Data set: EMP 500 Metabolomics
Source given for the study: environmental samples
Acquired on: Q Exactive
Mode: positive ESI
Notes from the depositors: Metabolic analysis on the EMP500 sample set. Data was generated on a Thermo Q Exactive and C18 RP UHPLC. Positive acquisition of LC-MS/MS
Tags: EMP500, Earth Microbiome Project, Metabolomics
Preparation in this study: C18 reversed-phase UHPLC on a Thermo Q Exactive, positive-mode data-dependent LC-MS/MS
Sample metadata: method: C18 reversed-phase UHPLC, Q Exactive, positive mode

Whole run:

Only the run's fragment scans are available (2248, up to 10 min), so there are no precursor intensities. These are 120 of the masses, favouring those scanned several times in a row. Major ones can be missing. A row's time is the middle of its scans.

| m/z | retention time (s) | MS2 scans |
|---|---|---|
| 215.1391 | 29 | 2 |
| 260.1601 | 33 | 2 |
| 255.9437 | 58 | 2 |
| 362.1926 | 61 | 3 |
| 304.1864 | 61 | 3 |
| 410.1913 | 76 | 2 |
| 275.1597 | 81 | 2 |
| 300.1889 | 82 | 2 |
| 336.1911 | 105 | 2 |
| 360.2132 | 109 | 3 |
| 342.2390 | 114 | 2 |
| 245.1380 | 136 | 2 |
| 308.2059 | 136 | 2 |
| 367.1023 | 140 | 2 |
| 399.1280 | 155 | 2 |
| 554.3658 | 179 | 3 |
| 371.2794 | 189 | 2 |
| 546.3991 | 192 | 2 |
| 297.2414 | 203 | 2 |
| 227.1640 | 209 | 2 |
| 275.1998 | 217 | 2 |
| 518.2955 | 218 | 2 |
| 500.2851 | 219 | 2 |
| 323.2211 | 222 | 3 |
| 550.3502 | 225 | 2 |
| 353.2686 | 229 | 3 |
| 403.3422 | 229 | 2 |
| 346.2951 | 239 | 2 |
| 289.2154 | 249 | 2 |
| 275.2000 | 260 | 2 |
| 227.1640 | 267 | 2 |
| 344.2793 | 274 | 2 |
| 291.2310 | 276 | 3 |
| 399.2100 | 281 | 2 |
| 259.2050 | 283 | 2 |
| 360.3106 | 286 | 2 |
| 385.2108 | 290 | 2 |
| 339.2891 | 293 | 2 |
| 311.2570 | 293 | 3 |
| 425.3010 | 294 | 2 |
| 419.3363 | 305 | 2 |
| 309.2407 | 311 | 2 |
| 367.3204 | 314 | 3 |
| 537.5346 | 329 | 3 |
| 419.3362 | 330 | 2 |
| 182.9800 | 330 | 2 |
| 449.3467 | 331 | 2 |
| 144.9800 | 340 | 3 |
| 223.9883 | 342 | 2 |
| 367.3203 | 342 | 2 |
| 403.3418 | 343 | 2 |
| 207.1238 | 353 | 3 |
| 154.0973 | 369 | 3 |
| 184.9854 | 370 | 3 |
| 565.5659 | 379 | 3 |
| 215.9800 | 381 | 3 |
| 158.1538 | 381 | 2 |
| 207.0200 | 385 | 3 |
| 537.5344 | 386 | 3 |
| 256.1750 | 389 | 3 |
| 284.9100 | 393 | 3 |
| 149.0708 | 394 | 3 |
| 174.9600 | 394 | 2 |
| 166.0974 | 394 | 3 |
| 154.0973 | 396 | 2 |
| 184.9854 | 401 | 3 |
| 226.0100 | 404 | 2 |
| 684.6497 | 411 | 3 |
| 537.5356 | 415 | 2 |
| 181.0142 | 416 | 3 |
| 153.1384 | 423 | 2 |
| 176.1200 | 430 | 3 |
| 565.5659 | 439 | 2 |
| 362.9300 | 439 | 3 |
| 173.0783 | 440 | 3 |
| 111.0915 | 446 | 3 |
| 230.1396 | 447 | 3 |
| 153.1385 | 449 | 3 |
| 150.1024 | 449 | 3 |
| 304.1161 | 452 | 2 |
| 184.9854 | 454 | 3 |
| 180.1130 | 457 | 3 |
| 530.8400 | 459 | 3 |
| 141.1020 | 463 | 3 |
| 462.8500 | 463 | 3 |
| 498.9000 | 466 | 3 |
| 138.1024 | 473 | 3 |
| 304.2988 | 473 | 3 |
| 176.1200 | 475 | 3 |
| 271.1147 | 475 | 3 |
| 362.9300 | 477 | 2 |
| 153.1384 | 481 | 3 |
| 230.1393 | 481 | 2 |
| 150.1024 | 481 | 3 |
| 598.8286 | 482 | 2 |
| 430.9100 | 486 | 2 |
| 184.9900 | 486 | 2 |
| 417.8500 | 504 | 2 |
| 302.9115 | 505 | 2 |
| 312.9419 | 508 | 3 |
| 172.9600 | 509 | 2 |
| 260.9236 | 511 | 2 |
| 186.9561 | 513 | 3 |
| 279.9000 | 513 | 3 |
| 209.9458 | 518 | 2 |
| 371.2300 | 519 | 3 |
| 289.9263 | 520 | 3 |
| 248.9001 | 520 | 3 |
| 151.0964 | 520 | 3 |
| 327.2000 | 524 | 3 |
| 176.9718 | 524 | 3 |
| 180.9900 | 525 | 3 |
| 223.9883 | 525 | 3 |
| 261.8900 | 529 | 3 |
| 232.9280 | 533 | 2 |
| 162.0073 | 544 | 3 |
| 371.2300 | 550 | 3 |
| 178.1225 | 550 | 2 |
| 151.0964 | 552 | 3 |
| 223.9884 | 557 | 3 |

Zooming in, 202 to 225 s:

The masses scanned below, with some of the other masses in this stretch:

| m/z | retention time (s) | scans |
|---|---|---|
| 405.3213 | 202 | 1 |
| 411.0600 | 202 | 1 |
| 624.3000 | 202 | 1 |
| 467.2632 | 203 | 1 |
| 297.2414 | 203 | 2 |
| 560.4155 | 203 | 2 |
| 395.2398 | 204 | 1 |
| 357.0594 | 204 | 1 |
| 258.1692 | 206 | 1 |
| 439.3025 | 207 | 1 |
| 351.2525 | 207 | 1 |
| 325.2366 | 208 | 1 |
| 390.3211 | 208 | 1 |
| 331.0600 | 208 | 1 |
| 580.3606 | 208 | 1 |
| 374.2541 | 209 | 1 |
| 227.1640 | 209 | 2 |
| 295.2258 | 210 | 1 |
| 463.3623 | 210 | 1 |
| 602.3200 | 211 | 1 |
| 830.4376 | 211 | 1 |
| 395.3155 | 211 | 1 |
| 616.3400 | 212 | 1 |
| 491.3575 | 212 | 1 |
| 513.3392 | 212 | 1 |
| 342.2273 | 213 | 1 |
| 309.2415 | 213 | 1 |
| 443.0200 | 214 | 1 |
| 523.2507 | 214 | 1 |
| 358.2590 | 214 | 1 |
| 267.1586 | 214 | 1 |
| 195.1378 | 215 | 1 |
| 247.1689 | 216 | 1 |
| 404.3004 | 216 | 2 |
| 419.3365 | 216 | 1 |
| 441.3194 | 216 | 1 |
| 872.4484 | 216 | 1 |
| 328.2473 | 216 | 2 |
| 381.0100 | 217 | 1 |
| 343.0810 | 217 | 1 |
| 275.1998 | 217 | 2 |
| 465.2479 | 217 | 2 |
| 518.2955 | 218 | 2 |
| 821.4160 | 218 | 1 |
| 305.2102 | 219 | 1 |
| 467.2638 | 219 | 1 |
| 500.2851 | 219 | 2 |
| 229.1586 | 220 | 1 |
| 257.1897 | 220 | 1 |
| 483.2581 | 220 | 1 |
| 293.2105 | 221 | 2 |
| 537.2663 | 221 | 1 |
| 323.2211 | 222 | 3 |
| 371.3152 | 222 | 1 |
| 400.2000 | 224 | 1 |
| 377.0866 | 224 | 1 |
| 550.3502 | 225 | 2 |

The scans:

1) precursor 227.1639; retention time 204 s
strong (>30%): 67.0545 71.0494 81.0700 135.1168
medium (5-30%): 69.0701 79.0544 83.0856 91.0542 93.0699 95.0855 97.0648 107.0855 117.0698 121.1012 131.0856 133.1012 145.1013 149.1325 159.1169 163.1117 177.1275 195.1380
Ion formula C13H23O3+; adduct and structure open. Confidence 1.00.

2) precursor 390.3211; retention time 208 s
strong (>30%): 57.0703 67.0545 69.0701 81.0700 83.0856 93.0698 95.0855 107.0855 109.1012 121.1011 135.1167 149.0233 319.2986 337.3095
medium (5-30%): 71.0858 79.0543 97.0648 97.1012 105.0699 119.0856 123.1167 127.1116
Fragment formulas: 109.1012 C8H13+, 95.0855 C7H11+, 81.0700 C6H9+. C21H44NO5+; most likely C21H40O5 as [M+NH4]+. No structure assigned. Confidence 0.94.

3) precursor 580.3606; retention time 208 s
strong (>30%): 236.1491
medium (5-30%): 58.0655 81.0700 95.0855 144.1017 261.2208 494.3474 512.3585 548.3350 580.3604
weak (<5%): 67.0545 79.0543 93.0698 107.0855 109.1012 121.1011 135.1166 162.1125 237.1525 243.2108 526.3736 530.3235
Tentative composition C28H55NO9P+. This scan alone may not settle the call. Confidence 0.73.

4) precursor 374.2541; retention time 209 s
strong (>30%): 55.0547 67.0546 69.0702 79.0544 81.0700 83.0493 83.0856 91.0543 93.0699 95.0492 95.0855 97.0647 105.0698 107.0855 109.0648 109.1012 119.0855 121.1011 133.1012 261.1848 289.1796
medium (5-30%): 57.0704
Fragments: 109.1012 C8H13+, 95.0855 C7H11+, 81.0700 C6H9+, 67.0546 C5H7+. C19H36NO6+; most likely C19H32O6 as [M+NH4]+. No structure assigned. Confidence 0.97. Likely class: Fatty Acyls.

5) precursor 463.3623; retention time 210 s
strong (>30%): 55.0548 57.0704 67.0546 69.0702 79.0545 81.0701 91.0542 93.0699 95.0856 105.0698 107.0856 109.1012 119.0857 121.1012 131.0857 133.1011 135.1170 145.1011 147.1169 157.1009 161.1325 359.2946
Fragments with one fitting formula: 133.1011 C10H13+, 121.1012 C9H13+, 95.0856 C7H11+, 81.0701 C6H9+, 67.0546 C5H7+. Formula candidates: C25H51O7+ 0.84. If right, neutral C25H50O7, [M+H]+. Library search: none.

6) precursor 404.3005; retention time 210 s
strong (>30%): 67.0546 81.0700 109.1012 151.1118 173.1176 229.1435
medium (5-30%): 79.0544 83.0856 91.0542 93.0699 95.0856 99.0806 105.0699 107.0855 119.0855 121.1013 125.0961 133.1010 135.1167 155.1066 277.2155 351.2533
C21H42NO6+; most likely C21H38O6 as [M+NH4]+. No structure assigned. Confidence 0.97.

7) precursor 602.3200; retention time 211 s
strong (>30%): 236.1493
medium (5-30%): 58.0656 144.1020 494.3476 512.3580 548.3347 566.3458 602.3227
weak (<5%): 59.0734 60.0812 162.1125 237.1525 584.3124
Losses from the precursor: HCl to 566.3458. Fragments with one fitting formula: 144.1020 C7H14NO2+, 58.0656 C3H8N+. Formula: undetermined. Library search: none.

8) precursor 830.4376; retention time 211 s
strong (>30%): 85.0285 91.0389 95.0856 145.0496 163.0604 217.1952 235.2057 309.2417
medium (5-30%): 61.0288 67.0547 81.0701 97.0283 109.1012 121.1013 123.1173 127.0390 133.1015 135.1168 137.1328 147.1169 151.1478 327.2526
Fragments with one fitting formula: 127.0390 C6H7O3+, 95.0856 C7H11+, 91.0389 C3H7O3+, 85.0285 C4H5O2+, 81.0701 C6H9+. Formula: undetermined. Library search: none.

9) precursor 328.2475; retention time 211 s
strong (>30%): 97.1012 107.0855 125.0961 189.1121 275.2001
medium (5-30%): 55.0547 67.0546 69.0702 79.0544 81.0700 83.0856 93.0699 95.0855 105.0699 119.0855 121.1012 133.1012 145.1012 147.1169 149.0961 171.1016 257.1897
Assigned product ions: 275.2001 C18H27O2+, 189.1121 C9H17O4+, 125.0961 C8H13O+, 107.0855 C8H11+. C18H34NO4+; most likely C18H30O4 as [M+NH4]+. No structure assigned. Confidence 0.96.

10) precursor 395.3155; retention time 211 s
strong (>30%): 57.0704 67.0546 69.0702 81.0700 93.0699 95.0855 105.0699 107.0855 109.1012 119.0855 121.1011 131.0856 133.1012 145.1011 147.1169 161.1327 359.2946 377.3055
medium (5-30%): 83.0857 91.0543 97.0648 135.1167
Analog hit: FA 18:2;O3 | [M+H-H2O]+ | delta +84.0939 | +C6H12. Ion formula C24H43O4+. Probably C6H12 more (longer chain); the site is not known. The scaffold is a hypothesis.

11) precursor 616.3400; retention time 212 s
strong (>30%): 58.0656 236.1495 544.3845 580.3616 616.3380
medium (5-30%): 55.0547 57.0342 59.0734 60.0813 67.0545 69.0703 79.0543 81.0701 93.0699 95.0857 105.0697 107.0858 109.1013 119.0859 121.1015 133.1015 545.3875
Fragments with one fitting formula: 109.1013 C8H13+, 81.0701 C6H9+, 67.0545 C5H7+, 60.0813 C3H10N+, 58.0656 C3H8N+. Formula: undetermined. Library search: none.

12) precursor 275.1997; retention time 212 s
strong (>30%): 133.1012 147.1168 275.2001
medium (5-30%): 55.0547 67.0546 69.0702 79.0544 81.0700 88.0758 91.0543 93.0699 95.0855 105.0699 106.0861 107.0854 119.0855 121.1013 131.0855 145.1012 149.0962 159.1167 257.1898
Appears at about the same time as scan 9, and together they fit one molecule, C18H30O4, as [M+NH4]+ there and [M+H-2H2O]+ here. So this ion is probably C18H27O2+.

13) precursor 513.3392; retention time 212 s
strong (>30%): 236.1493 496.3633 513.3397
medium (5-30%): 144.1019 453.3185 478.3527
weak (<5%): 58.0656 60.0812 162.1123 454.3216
Losses from the precursor: C2H4O2 to 453.3185. Fragments with one fitting formula: 144.1019 C7H14NO2+. Formula: undetermined. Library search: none.

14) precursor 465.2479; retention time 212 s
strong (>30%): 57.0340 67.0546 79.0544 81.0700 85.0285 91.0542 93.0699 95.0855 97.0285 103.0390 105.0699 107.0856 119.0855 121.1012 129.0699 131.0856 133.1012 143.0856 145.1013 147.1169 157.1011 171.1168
Fragments: 97.0285 C5H5O2+, 93.0699 C7H9+, 91.0542 C7H7+, 85.0285 C4H5O2+, 81.0700 C6H9+, 79.0544 C6H7+. C25H37O8+; most likely C25H36O8 as [M+H]+. No structure assigned. Confidence 0.75.

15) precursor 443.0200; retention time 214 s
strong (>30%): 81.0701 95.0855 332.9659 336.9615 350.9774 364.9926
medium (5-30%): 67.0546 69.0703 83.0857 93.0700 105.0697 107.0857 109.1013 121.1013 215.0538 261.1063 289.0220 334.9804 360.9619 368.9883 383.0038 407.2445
Fragments with one fitting formula: 121.1013 C9H13+, 109.1013 C8H13+, 95.0855 C7H11+, 93.0700 C7H9+, 81.0701 C6H9+. Formula: undetermined. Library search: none.

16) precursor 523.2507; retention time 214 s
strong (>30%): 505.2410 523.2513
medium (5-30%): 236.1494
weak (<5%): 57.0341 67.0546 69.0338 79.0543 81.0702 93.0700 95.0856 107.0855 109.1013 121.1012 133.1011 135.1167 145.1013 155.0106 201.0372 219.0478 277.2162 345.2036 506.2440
Losses from the precursor: H2O to 505.2410. C25H40NaO10+; most likely C25H40O10 as [M+Na]+. No structure assigned. This scan alone may not settle the call. Confidence 0.74.

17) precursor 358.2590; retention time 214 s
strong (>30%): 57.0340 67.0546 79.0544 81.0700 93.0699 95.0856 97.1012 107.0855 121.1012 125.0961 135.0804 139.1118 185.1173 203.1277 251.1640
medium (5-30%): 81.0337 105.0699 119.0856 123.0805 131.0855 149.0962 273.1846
Peaks explained: 203.1277 C10H19O4+, 125.0961 C8H13O+, 93.0699 C7H9+. C19H36NO5+; most likely C19H32O5 as [M+NH4]+. No structure assigned. Confidence 0.92.

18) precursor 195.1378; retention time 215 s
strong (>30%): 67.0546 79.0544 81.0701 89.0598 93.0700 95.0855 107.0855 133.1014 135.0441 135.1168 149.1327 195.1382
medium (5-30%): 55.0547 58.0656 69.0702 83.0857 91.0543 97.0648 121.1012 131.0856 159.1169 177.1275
Assigned ions: 149.1327 C11H17+, 135.1168 C10H15+, 107.0855 C8H11+, 93.0700 C7H9+, 81.0701 C6H9+, 67.0546 C5H7+. Ion formula C12H19O2+; adduct and structure open. Confidence 1.00.

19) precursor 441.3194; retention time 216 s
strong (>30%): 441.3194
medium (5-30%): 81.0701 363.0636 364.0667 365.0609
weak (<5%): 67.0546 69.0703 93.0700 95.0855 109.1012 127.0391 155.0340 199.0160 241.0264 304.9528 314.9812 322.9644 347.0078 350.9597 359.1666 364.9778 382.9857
Fragments with one fitting formula: 109.1012 C8H13+, 95.0855 C7H11+, 81.0701 C6H9+, 69.0703 C5H9+, 67.0546 C5H7+. Formula: undetermined. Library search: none.

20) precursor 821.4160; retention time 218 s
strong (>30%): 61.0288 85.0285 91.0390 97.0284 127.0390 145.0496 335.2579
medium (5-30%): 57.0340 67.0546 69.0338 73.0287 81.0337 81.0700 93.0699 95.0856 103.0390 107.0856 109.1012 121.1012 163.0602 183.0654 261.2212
Tentative composition C39H65O18+. Confidence 0.56.

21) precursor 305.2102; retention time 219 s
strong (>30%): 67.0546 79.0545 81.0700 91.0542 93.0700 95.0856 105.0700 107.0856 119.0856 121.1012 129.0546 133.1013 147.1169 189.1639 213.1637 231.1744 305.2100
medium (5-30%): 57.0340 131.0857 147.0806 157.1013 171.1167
Elutes with scan 17, and together they fit one molecule, C19H32O5, as [M+NH4]+ there and [M+H-2H2O]+ here. So this ion is probably C19H29O3+.

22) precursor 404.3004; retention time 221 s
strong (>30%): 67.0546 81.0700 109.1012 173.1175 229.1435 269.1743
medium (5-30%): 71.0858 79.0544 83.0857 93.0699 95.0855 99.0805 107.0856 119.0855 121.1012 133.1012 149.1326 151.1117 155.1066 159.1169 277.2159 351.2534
Assigned product ions: 229.1435 C12H21O4+, 109.1012 C8H13+. C21H42NO6+; most likely C21H38O6 as [M+NH4]+. No structure assigned. Confidence 0.97.

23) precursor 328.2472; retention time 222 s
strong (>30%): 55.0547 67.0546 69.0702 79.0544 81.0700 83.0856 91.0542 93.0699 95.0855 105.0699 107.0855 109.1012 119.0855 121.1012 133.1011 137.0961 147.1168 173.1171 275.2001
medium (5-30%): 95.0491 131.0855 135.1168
C18H34NO4+; most likely C18H30O4 as [M+NH4]+. No structure assigned. Confidence 0.97.

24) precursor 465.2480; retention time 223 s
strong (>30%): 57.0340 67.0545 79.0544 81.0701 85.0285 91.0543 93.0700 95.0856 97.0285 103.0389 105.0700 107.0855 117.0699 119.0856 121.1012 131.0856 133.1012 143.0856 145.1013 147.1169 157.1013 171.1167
C25H37O8+; most likely C25H36O8 as [M+H]+. No structure assigned. Confidence 0.75.

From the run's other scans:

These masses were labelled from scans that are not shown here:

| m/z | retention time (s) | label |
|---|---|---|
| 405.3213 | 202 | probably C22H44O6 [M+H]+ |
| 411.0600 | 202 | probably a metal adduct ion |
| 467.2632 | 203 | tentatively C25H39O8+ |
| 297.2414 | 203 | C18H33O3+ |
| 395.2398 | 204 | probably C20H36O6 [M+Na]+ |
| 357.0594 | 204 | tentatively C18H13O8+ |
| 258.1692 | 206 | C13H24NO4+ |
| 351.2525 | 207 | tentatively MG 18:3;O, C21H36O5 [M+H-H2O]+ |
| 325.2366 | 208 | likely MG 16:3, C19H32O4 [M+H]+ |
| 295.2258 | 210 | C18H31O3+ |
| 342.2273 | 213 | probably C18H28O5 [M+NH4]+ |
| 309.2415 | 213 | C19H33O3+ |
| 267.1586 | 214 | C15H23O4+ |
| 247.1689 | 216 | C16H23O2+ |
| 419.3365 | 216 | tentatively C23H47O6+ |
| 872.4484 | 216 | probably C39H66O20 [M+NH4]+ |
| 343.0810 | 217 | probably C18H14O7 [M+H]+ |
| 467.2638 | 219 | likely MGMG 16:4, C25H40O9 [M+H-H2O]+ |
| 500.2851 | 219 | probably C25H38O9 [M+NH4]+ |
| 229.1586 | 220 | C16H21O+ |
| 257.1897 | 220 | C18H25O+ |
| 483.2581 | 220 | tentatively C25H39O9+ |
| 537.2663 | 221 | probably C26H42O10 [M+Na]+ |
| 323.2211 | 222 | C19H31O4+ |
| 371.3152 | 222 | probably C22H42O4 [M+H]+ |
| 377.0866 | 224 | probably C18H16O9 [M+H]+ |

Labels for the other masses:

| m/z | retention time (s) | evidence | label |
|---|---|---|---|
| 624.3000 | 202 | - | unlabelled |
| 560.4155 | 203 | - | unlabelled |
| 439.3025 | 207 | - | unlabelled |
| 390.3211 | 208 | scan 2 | probably C21H40O5 [M+NH4]+ |
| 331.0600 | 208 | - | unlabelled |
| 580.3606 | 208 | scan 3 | tentatively C28H55NO9P+ |
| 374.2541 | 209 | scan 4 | probably C19H32O6 [M+NH4]+ |
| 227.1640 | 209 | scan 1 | C13H23O3+ |
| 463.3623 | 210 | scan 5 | unlabelled |
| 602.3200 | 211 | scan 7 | unlabelled |
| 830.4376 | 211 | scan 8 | unlabelled |
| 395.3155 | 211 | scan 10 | C24H43O4+ |
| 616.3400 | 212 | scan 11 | unlabelled |
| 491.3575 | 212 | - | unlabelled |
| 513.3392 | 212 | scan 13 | unlabelled |
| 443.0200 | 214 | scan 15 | unlabelled |
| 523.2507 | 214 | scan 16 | probably C25H40O10 [M+Na]+ |
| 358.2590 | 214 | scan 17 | probably C19H32O5 [M+NH4]+ |
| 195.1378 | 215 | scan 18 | C12H19O2+ |
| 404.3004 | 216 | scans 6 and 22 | probably C21H38O6 [M+NH4]+ |
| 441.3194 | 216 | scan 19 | unlabelled |
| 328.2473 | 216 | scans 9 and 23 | probably C18H30O4 [M+NH4]+ |
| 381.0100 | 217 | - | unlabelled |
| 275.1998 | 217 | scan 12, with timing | probably [M+H-2H2O]+ of the molecule that gives 328.2473 (C18H30O4) |
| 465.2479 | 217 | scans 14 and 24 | probably C25H36O8 [M+H]+ |
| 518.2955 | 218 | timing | probably [M+NH4]+ of the molecule that gives 523.2507 (C25H40O10) |
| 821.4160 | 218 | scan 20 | tentatively C39H65O18+ |
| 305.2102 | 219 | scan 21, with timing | probably [M+H-2H2O]+ of the molecule that gives 358.2590 (C19H32O5) |
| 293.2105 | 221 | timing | probably [M+H-H2O]+ of the molecule that gives 328.2473 (C18H30O4) |
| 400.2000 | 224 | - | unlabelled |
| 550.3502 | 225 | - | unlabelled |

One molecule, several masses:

- At 214 s, 2 masses probably come from one molecule, C25H40O10: 523.2507 [M+Na]+ and 518.2955 [M+NH4]+.
- At 214 s, 2 masses probably come from one molecule, C19H32O5: 358.2590 [M+NH4]+ and 305.2102 [M+H-2H2O]+.
- At 216 s, 3 masses probably come from one molecule, C18H30O4: 328.2473 [M+NH4]+, 293.2105 [M+H-H2O]+ and 275.1998 [M+H-2H2O]+.